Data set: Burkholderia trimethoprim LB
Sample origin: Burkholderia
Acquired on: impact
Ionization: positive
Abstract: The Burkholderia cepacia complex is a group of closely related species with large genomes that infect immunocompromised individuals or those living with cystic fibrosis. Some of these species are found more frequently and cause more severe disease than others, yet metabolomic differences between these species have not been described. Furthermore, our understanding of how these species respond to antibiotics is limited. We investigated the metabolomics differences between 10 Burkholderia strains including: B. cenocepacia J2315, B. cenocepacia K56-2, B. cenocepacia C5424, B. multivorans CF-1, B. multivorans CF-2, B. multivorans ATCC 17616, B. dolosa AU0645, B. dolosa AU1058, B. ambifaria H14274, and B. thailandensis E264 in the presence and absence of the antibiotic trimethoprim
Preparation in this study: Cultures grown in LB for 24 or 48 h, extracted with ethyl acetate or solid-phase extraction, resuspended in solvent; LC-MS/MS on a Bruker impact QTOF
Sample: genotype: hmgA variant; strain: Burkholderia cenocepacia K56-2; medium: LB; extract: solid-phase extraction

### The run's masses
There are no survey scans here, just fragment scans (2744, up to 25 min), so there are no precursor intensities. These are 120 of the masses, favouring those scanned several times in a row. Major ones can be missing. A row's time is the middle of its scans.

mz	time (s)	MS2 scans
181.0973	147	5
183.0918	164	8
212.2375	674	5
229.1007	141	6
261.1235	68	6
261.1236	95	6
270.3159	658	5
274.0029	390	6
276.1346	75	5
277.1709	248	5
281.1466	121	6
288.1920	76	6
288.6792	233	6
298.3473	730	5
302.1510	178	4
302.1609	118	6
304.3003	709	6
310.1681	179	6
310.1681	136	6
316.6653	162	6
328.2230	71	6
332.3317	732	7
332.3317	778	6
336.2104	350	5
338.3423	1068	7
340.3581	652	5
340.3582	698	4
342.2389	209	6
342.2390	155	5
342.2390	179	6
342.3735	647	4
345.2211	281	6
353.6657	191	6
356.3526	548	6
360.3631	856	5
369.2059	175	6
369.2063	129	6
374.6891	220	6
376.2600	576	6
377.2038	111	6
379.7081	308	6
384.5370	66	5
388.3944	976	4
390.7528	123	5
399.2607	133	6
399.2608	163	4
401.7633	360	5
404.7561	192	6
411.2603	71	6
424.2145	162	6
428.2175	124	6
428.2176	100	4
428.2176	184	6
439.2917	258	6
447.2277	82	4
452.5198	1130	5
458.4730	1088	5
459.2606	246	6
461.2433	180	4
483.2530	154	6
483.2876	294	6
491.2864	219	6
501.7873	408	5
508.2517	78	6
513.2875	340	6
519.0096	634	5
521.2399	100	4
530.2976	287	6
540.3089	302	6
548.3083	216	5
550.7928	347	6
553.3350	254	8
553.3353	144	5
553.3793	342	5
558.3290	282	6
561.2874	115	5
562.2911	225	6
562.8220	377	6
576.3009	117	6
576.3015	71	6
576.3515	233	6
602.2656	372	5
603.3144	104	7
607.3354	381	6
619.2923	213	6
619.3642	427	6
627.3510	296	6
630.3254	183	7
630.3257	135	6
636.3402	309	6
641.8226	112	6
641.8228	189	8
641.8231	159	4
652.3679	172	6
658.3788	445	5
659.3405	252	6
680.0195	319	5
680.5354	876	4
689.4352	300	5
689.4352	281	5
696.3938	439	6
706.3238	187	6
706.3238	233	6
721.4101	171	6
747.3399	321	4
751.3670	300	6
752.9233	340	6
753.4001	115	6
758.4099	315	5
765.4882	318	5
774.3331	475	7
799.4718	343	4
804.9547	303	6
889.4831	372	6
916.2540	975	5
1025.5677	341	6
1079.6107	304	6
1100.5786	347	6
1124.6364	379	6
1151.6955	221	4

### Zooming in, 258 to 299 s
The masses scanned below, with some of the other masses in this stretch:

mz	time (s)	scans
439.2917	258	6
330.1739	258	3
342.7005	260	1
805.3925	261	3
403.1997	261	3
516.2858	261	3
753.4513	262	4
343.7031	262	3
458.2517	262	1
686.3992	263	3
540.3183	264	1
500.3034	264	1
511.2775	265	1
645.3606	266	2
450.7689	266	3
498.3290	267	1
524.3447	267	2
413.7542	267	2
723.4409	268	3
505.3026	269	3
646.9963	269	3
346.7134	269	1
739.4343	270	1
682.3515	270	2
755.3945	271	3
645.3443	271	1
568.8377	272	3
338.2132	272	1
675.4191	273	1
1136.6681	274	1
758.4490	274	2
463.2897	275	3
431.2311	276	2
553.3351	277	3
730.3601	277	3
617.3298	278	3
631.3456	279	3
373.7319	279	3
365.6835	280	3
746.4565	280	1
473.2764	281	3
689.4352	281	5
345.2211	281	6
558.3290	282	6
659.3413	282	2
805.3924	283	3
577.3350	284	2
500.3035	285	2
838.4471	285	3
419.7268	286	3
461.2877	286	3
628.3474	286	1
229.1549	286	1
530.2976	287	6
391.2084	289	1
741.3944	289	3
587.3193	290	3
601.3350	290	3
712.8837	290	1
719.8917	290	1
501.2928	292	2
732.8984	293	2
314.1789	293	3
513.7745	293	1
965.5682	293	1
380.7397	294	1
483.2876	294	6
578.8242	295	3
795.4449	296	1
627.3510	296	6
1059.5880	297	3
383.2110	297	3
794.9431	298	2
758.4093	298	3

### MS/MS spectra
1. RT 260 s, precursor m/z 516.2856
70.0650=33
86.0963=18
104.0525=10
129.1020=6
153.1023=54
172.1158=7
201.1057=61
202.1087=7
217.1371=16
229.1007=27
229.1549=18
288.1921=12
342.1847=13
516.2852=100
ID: C23H42N5O6S+; most likely C23H41N5O6S as [M+H]+. No structure assigned. (p = 0.98). Likely class: Polypeptides.
Structure candidates for C23H41N5O6S [M+H]+, most likely first: CSCCC(NC(=O)C1CCCN1)C(=O)NC(CC(C)C)C(=O)NCC(=O)NC(C(=O)O)C(C)C (in silico), p=0.13 | CCC(C)C(NC(=O)C(CCSC)NC(=O)C1CCCN1)C(=O)NCC(=O)NC(C(=O)O)C(C)C (in silico), p=0.03 | not listed, p=0.84
Fragment ions: 516.2852 = C23H42N5O6S+ precursor | 342.1847 = C16H28N3O3S+ (C7H14N2O3 lost) | 288.1921 = C13H26N3O4+ | 229.1549 = C11H21N2O3+ | 217.1371 = C10H21N2OS+ | 201.1057 = C9H17N2OS+ | 172.1158 = C9H18NS+ | 153.1023 = C8H13N2O+ | 129.1020 = C6H13N2O+ | 104.0525 = C4H10NS+ | 86.0963 = C5H12N+ | 70.0650 = C4H8N+

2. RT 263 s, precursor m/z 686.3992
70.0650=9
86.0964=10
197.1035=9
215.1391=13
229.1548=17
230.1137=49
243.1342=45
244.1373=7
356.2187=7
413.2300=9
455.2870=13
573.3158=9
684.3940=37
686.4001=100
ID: C33H52N9O7+; most likely C33H51N9O7 as [M+H]+. No structure assigned. (p = 0.89).
Structure candidates for C33H51N9O7 [M+H]+, most likely first: CCC(C)C(NC(=O)C1CCCN1C(=O)C(Cc1ccccc1)NC(=O)C1CCCN1C(=O)CNC(=O)C(N)CCCNC(=N)N)C(=O)O, p=0.47 | not listed, p=0.53
Fragment ions: 413.2300 = C21H29N6O3+ | 229.1548 = C11H21N2O3+ | 215.1391 = C10H19N2O3+ | 197.1035 = C8H13N4O2+ | 86.0964 = C5H12N+ | 70.0650 = C4H8N+

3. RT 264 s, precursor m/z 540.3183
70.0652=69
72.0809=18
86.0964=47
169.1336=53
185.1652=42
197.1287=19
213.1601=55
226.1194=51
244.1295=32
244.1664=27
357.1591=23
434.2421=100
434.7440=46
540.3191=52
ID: Best ion formula, uncertain: C29H42N5O5+. This ion alone may not settle the call. (p = 0.74).
Fragment ions: 540.3191 = C29H42N5O5+ precursor | 434.2421 = C26H32N3O3+ (C3H10N2O2 lost) | 244.1295 = C10H18N3O4+ | 213.1601 = C11H21N2O2+ | 197.1287 = C10H17N2O2+ | 185.1652 = C10H21N2O+ | 169.1336 = C9H17N2O+ | 86.0964 = C5H12N+ | 72.0809 = C4H10N+ | 70.0652 = C4H8N+

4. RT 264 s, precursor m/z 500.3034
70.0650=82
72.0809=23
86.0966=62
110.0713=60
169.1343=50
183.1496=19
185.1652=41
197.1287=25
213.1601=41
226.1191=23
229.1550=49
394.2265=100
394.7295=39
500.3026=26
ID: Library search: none. No confident formula. Fragments with one fitting formula: 110.0713 C5H8N3+, 86.0966 C5H12N+, 72.0809 C4H10N+, 70.0650 C4H8N+.

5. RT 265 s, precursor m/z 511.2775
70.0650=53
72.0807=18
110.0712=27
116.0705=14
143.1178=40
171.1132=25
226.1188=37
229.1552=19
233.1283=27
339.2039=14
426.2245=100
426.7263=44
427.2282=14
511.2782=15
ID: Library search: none. No confident formula. Fragments with one fitting formula: 171.1132 C8H15N2O2+, 143.1178 C7H15N2O+, 116.0705 C5H10NO2+, 110.0712 C5H8N3+, 72.0807 C4H10N+, 70.0650 C4H8N+.

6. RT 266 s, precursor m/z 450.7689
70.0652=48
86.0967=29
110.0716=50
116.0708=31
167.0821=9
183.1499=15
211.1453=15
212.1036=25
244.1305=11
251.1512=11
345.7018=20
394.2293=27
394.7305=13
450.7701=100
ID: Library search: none. No confident formula. Fragments with one fitting formula: 116.0708 C5H10NO2+, 110.0716 C5H8N3+, 86.0967 C5H12N+, 70.0652 C4H8N+.

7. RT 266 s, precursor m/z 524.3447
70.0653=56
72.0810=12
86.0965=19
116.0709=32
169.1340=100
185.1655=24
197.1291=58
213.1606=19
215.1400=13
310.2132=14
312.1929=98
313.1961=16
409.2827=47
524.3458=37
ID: [M+H]+ of C26H45N5O6; a weak lead is CC(C)CC(NC(=O)C(N)C(C)C)C(=O)N1CCCC1C(=O)NC(C(=O)N1CCCC1C(=O)O)C(C)C or something close to it. (p = 0.59). Likely class: Polypeptides.
Fragment ions: 524.3458 = C26H46N5O6+ precursor | 312.1929 = C17H28O5+• | 310.2132 = C16H28N3O3+ | 213.1606 = C11H21N2O2+ | 197.1291 = C10H17N2O2+ | 185.1655 = C10H21N2O+ | 169.1340 = C9H17N2O+ | 116.0709 = C5H10NO2+ | 86.0965 = C5H12N+ | 72.0810 = C4H10N+ | 70.0653 = C4H8N+

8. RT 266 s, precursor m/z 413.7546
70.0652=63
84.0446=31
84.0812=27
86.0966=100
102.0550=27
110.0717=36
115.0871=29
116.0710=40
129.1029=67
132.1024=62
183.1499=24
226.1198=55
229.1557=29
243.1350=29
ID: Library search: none. No confident formula. Fragments with one fitting formula: 116.0710 C5H10NO2+, 102.0550 C4H8NO2+, 86.0966 C5H12N+, 84.0812 C5H10N+, 84.0446 C4H6NO+, 70.0652 C4H8N+.

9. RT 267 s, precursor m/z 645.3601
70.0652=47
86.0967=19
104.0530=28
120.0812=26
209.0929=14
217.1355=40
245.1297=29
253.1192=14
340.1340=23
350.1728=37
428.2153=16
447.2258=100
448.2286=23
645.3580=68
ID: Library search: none. No confident formula. Fragments with one fitting formula: 86.0967 C5H12N+, 70.0652 C4H8N+.

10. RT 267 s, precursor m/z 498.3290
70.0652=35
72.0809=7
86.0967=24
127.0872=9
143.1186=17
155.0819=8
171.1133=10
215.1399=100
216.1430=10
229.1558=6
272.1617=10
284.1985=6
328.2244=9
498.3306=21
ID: C24H44N5O6+; most likely C24H43N5O6 as [M+H]+. No structure assigned.

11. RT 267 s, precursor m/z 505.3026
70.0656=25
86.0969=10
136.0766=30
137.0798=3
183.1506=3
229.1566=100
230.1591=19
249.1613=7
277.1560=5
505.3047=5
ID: [M+H]+ of C26H40N4O6; a weak lead is CCC(C)C(NC(=O)C1CCCN1C(=O)C(NC(=O)C(N)Cc1ccc(O)cc1)C(C)CC)C(=O)O or something close to it. (p = 0.53).
Fragment ions: 505.3047 = C26H41N4O6+ precursor | 229.1566 = C14H19N3+• | 86.0969 = C5H12N+ | 70.0656 = C4H8N+

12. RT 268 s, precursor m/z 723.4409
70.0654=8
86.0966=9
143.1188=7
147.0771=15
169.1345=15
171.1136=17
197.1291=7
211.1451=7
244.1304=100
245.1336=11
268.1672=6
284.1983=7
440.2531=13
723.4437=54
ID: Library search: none. No confident formula. Fragments with one fitting formula: 86.0966 C5H12N+, 70.0654 C4H8N+.

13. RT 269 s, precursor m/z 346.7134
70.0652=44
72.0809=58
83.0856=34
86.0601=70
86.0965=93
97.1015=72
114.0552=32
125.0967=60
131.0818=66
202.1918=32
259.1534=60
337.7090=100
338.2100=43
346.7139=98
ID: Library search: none. No confident formula. Fragments with one fitting formula: 131.0818 C5H11N2O2+, 114.0552 C5H8NO2+, 97.1015 C7H13+, 86.0965 C5H12N+, 86.0601 C4H8NO+, 83.0856 C6H11+, 72.0809 C4H10N+, 70.0652 C4H8N+.

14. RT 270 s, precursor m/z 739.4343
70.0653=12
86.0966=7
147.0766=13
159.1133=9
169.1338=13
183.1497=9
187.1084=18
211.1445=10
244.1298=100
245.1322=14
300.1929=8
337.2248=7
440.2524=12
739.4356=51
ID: C34H59N8O10+; most likely C34H58N8O10 as [M+H]+. No structure assigned. A better scan would help confirm this. (p = 0.79).
Fragment ions: 739.4356 = C34H59N8O10+ precursor | 300.1929 = C15H22N7+ | 211.1445 = C11H19N2O2+ | 187.1084 = C8H15N2O3+ | 169.1338 = C9H17N2O+ | 159.1133 = C7H15N2O2+ | 147.0766 = C5H11N2O3+ | 86.0966 = C5H12N+ | 70.0653 = C4H8N+

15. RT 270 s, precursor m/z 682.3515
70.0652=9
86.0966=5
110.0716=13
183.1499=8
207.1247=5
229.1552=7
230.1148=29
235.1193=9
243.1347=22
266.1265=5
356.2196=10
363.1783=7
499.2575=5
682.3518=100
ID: Ion C38H45FN7O4+; neutral C38H44FN7O4, RDBE 20; structure open.
Fragment ions: 682.3518 = C38H45FN7O4+ precursor | 363.1783 = C16H23N6O4+ | 266.1265 = C8H17FN5O4+ | 230.1148 = C10H12N7+ | 229.1552 = C11H21N2O3+ | 86.0966 = C5H12N+ | 70.0652 = C4H8N+

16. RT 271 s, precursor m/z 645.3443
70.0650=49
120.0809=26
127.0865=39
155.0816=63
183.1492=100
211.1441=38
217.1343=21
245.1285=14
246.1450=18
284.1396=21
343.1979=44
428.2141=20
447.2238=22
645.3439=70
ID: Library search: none. No confident formula. Fragments with one fitting formula: 155.0816 C7H11N2O2+, 127.0865 C6H11N2O+, 70.0650 C4H8N+.

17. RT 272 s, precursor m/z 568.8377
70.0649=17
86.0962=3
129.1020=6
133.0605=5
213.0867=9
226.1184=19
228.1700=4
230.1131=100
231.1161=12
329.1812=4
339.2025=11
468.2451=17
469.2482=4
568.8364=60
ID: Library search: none. No confident formula. Fragments with one fitting formula: 129.1020 C6H13N2O+, 70.0649 C4H8N+.

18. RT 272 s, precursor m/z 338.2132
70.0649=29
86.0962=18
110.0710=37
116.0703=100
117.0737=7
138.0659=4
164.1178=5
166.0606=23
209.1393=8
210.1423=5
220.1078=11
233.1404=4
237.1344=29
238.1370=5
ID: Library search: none. No confident formula. Fragments with one fitting formula: 116.0703 C5H10NO2+, 110.0710 C5H8N3+, 86.0962 C5H12N+, 70.0649 C4H8N+.

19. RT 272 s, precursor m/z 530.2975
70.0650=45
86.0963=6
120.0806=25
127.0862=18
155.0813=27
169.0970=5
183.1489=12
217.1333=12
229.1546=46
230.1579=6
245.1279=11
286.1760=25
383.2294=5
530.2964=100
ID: [M+H]+ of C27H39N5O6; a weak lead is CCC(C)C(NC(=O)C1CCCN1C(=O)CNC(=O)C1CCCN1C(=O)C(N)Cc1ccccc1)C(=O)O or something close to it. (p = 0.53). Likely class: Polypeptides.
Structure candidates for C27H39N5O6 [M+H]+, most likely first: CCC(C)C(NC(=O)C1CCCN1C(=O)CNC(=O)C1CCCN1C(=O)C(N)Cc1ccccc1)C(=O)O, p=0.40 | CC(C)CC(NC(=O)C1CCCN1C(=O)CNC(=O)C1CCCN1C(=O)C(N)Cc1ccccc1)C(=O)O (in silico), p=0.04 | not listed, p=0.56
Fragment ions: 530.2964 = C27H40N5O6+ precursor | 383.2294 = C18H31N4O5+ (C9H9NO lost) | 286.1760 = C13H24N3O4+ | 245.1279 = C14H17N2O2+ | 229.1546 = C11H21N2O3+ | 217.1333 = C13H17N2O+ | 169.0970 = C8H13N2O2+ | 155.0813 = C7H11N2O2+ | 127.0862 = C6H11N2O+ | 86.0963 = C5H12N+ | 70.0650 = C4H8N+

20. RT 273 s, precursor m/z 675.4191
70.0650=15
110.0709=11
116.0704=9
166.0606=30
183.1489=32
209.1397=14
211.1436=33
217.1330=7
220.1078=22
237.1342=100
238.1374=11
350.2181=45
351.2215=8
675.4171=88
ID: C33H55N8O7+; most likely C33H54N8O7 as [M+H]+. No structure assigned. (p = 0.96). Likely class: Polypeptides.
Fragment ions: 675.4171 = C33H55N8O7+ precursor | 237.1342 = C11H17N4O2+ | 220.1078 = C11H14N3O2+ | 217.1330 = C13H17N2O+ | 211.1436 = C11H19N2O2+ | 209.1397 = C10H17N4O+ | 166.0606 = C7H8N3O2+ | 116.0704 = C5H10NO2+ | 110.0709 = C5H8N3+ | 70.0650 = C4H8N+

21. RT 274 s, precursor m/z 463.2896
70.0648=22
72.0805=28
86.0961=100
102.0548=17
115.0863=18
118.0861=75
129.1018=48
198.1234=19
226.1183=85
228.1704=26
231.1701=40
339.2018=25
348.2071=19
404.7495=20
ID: C22H40N4NaO5+; most likely C22H40N4O5 as [M+Na]+. No structure assigned. This ion alone may not settle the call. (p = 0.91).
Fragment ions: 339.2018 = C16H27N4O4+ (C6H13NaO lost) | 231.1701 = C11H23N2O3+ | 228.1704 = C11H22N3O2+ | 226.1183 = C10H16N3O3+ | 198.1234 = C9H16N3O2+ | 129.1018 = C6H13N2O+ | 118.0861 = C5H12NO2+ | 115.0863 = C5H11N2O+ | 102.0548 = C4H8NO2+ | 86.0961 = C5H12N+ | 72.0805 = C4H10N+ | 70.0648 = C4H8N+

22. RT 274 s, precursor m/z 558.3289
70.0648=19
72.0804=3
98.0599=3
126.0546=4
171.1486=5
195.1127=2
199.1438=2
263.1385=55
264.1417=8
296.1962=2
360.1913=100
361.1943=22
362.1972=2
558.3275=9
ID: Likely CC(C)C(N)C(=O)NC(C(=O)N1CCCC1C(=O)N1CCCC1C(=O)NC(Cc1ccccc1)C(=O)O)C(C)C or a close isomer (C29H43N5O6, [M+H]+). (p = 0.79). Likely class: Polypeptides.
Fragment ions: 558.3275 = C29H44N5O6+ precursor | 360.1913 = C19H26N3O4+ (C10H18N2O2 lost) | 263.1385 = C14H19N2O3+ | 171.1486 = C9H19N2O+ | 126.0546 = C6H8NO2+ | 70.0648 = C4H8N+

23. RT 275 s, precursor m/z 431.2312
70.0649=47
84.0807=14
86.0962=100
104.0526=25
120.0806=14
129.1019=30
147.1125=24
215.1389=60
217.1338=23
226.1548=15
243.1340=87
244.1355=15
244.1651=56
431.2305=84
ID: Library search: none. No confident formula. Fragments with one fitting formula: 147.1125 C6H15N2O2+, 129.1019 C6H13N2O+, 86.0962 C5H12N+, 84.0807 C5H10N+, 70.0649 C4H8N+.

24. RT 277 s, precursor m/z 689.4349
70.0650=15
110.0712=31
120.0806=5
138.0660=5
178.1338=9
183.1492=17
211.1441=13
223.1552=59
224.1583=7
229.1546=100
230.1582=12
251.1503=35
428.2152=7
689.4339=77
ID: [M+H]+ of C34H56N8O7; a weak lead is CC(C)CC(NC(=O)C1CCCN1C(=O)C(CC(C)C)NC(=O)C1CCCN1C(=O)C(CC(C)C)NC(=O)C(N)Cc1cnc[nH]1)C(=O)O or something close to it. (p = 0.51).
Structure candidates for C34H56N8O7 [M+H]+, most likely first: CC(C)CC(NC(=O)C1CCCN1C(=O)C(CC(C)C)NC(=O)C1CCCN1C(=O)C(CC(C)C)NC(=O)C(N)Cc1cnc[nH]1)C(=O)O, p=0.31 | CC(C)CC(N)C(=O)NC(Cc1cnc[nH]1)C(=O)NC(CC(C)C)C(=O)N1CCCC1C(=O)NC(CC(C)C)C(=O)N1CCCC1C(=O)O, p=0.04 | not listed, p=0.65
Fragment ions: 689.4339 = C34H57N8O7+ precursor | 251.1503 = C12H19N4O2+ | 229.1546 = C11H21N2O3+ | 223.1552 = C11H19N4O+ | 211.1441 = C11H19N2O2+ | 178.1338 = C10H16N3+ | 138.0660 = C6H8N3O+ | 110.0712 = C5H8N3+ | 70.0650 = C4H8N+

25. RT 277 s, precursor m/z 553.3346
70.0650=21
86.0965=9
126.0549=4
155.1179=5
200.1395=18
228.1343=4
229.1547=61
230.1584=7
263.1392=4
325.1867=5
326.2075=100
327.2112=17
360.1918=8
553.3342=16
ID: [M+H]+ of C26H44N6O7; a weak lead is CCC(C)C(NC(=O)C(N)CC(N)=O)C(=O)N1CCCC1C(=O)N1CCCC1C(=O)NC(CC(C)C)C(=O)O or something close to it. (p = 0.53). Likely class: Polypeptides.
Fragment ions: 553.3342 = C26H45N6O7+ precursor | 360.1918 = C19H26N3O4+ (C7H19N3O3 lost) | 326.2075 = C16H28N3O4+ | 325.1867 = C15H25N4O4+ | 263.1392 = C14H19N2O3+ | 229.1547 = C11H21N2O3+ | 200.1395 = C9H18N3O2+ | 155.1179 = C8H15N2O+ | 126.0549 = C6H8NO2+ | 86.0965 = C5H12N+ | 70.0650 = C4H8N+

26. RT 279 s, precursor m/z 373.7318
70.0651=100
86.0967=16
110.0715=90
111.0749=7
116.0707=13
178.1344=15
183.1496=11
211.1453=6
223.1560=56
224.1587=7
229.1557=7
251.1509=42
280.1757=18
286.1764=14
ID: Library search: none. No confident formula. Fragments with one fitting formula: 116.0707 C5H10NO2+, 110.0715 C5H8N3+, 86.0967 C5H12N+, 70.0651 C4H8N+.

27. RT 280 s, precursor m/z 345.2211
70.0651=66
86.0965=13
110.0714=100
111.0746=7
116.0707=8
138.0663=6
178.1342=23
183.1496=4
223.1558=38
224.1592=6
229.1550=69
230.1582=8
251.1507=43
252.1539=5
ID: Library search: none. No confident formula. Fragments with one fitting formula: 138.0663 C6H8N3O+, 116.0707 C5H10NO2+, 110.0714 C5H8N3+, 86.0965 C5H12N+, 70.0651 C4H8N+.

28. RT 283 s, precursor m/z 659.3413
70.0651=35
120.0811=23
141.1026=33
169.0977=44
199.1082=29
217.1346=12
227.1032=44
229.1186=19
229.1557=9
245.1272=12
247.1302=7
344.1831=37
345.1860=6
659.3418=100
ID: C32H47N6O9+; most likely C32H46N6O9 as [M+H]+. No structure assigned. (p = 0.97). Likely class: Carboxylic acids and derivatives.
Structure candidates for C32H46N6O9 [M+H]+, most likely first: CC(N)C(=O)N1CCCC1C(=O)NC(Cc1ccccc1)C(=O)N1CCCC1C(=O)NC(CCC(=O)O)C(=O)NC(C(=O)O)C(C)C (in silico), p=0.24 | not listed, p=0.76
Fragment ions: 659.3418 = C32H47N6O9+ precursor | 247.1302 = C11H15N6O+ | 245.1272 = C12H15N5O+• | 199.1082 = C9H15N2O3+ | 169.0977 = C8H13N2O2+ | 141.1026 = C7H13N2O+ | 70.0651 = C4H8N+

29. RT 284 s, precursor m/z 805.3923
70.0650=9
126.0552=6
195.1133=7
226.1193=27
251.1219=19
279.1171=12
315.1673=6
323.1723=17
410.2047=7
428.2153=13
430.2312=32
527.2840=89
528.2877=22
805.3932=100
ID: C37H57N8O10S+; most likely C37H56N8O10S as [M+H]+. No structure assigned. (p = 0.91).
Structure candidates for C37H56N8O10S [M+H]+, most likely first: CSCCC(N)C(=O)NC(Cc1ccccc1)C(=O)N1CCCC1C(=O)N1CCCC1C(=O)NC(CCC(N)=O)C(=O)NC(CO)C(=O)NC(C(=O)O)C(C)C (in silico), p=0.19 | not listed, p=0.81
Fragment ions: 805.3932 = C37H57N8O10S+ precursor | 430.2312 = C27H32N3S+ | 428.2153 = C27H30N3S+ | 323.1723 = C16H19N8+ | 315.1673 = C14H19N8O+ | 226.1193 = C10H16N3O3+ | 126.0552 = C6H8NO2+ | 70.0650 = C4H8N+

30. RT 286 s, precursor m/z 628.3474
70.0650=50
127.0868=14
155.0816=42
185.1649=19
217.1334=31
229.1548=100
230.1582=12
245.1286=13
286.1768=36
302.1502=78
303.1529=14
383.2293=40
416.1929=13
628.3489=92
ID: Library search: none. No confident formula. Fragments with one fitting formula: 155.0816 C7H11N2O2+, 127.0868 C6H11N2O+, 70.0650 C4H8N+.

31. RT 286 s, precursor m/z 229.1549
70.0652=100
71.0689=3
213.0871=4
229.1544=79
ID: C11H21N2O3+; most likely C11H20N2O3 as [M+H]+. No structure assigned. (p = 0.75). Likely class: Carboxylic acids and derivatives.
Structure candidates for C11H20N2O3 [M+H]+, most likely first: Pro-ile, CCC(C)C(NC(=O)C1CCCN1)C(=O)O, p=0.20 | not listed, p=0.80
Fragment ions: 229.1544 = C11H21N2O3+ precursor | 70.0652 = C4H8N+ (C7H13NO3 lost)

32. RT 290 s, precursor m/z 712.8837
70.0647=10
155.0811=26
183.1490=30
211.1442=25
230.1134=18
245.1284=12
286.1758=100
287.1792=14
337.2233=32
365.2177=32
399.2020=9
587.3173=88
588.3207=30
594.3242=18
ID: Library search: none. No confident formula. Fragments with one fitting formula: 155.0811 C7H11N2O2+, 70.0647 C4H8N+.

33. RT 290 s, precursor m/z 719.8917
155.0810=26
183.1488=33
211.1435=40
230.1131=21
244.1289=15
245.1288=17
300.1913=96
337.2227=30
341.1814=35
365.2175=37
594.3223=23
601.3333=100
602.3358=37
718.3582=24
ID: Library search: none. No confident formula. Fragments with one fitting formula: 155.0810 C7H11N2O2+.

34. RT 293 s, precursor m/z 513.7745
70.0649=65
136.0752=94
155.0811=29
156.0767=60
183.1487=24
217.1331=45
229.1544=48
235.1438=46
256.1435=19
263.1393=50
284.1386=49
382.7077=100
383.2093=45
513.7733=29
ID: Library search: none. No confident formula. Fragments with one fitting formula: 156.0767 C6H10N3O2+, 155.0811 C7H11N2O2+, 136.0752 C8H10NO+, 70.0649 C4H8N+.

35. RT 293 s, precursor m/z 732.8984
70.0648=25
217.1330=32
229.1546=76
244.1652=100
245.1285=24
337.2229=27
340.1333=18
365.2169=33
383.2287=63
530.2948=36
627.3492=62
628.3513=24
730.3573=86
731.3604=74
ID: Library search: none. No confident formula. Fragments with one fitting formula: 70.0648 C4H8N+.

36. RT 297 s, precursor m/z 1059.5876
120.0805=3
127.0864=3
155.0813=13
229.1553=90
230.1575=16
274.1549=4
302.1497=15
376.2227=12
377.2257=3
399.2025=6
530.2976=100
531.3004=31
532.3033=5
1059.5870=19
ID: Composition C54H79N10O12+; not identified further.

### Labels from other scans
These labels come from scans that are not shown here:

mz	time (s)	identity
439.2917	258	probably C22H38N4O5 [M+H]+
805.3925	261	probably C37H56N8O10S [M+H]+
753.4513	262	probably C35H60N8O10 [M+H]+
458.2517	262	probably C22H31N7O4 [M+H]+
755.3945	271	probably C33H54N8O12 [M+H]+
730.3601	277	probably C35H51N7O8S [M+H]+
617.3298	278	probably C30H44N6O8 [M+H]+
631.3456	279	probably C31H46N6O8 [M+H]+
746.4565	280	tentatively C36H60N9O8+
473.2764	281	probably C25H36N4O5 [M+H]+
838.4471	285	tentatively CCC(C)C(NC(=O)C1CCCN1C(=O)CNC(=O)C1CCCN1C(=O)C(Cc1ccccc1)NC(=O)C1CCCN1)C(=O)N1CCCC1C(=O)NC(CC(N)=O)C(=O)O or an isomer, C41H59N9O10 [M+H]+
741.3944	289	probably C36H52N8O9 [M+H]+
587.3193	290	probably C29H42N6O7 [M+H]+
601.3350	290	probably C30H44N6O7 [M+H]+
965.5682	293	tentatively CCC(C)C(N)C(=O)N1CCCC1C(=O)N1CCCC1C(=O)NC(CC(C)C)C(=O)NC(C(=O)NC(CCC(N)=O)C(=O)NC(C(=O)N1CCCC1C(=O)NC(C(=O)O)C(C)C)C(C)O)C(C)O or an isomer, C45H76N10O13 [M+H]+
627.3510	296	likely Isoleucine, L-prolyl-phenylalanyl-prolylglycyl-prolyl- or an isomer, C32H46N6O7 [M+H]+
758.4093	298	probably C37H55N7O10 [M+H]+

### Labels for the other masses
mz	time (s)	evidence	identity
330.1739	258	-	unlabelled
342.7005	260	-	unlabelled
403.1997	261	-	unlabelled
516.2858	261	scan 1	probably C23H41N5O6S [M+H]+
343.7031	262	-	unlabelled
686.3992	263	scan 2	probably C33H51N9O7 [M+H]+
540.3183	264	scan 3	tentatively C29H42N5O5+
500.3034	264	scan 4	unlabelled
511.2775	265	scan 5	unlabelled
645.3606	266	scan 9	unlabelled
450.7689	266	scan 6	unlabelled
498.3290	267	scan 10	probably C24H43N5O6 [M+H]+
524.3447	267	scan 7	tentatively CC(C)CC(NC(=O)C(N)C(C)C)C(=O)N1CCCC1C(=O)NC(C(=O)N1CCCC1C(=O)O)C(C)C or an isomer, C26H45N5O6 [M+H]+
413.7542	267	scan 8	unlabelled
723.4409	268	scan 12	unlabelled
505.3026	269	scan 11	tentatively CCC(C)C(NC(=O)C1CCCN1C(=O)C(NC(=O)C(N)Cc1ccc(O)cc1)C(C)CC)C(=O)O or an isomer, C26H40N4O6 [M+H]+
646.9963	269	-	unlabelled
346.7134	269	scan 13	unlabelled
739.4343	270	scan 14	probably C34H58N8O10 [M+H]+
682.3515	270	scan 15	C38H45FN7O4+
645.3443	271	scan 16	unlabelled
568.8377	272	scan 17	unlabelled
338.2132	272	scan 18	unlabelled
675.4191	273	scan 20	probably C33H54N8O7 [M+H]+
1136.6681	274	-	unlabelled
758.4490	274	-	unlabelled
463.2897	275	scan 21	probably C22H40N4O5 [M+Na]+
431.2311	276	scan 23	unlabelled
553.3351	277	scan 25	tentatively CCC(C)C(NC(=O)C(N)CC(N)=O)C(=O)N1CCCC1C(=O)N1CCCC1C(=O)NC(CC(C)C)C(=O)O or an isomer, C26H44N6O7 [M+H]+
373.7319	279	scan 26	unlabelled
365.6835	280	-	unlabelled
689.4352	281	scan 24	tentatively CC(C)CC(NC(=O)C1CCCN1C(=O)C(CC(C)C)NC(=O)C1CCCN1C(=O)C(CC(C)C)NC(=O)C(N)Cc1cnc[nH]1)C(=O)O or an isomer, C34H56N8O7 [M+H]+
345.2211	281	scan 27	unlabelled
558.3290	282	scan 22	likely CC(C)C(N)C(=O)NC(C(=O)N1CCCC1C(=O)N1CCCC1C(=O)NC(Cc1ccccc1)C(=O)O)C(C)C or an isomer, C29H43N5O6 [M+H]+
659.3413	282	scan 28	probably C32H46N6O9 [M+H]+
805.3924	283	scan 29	probably C37H56N8O10S [M+H]+
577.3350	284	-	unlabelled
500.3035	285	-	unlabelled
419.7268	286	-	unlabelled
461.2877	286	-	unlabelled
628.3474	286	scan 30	unlabelled
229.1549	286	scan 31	probably C11H20N2O3 [M+H]+
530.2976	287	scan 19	tentatively CCC(C)C(NC(=O)C1CCCN1C(=O)CNC(=O)C1CCCN1C(=O)C(N)Cc1ccccc1)C(=O)O or an isomer, C27H39N5O6 [M+H]+
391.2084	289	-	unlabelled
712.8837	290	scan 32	unlabelled
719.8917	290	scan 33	unlabelled
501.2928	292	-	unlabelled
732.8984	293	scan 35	unlabelled
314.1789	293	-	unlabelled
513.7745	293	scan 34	unlabelled
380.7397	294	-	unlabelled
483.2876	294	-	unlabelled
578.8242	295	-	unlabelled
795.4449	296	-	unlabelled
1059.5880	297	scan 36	probably C54H79N10O12+
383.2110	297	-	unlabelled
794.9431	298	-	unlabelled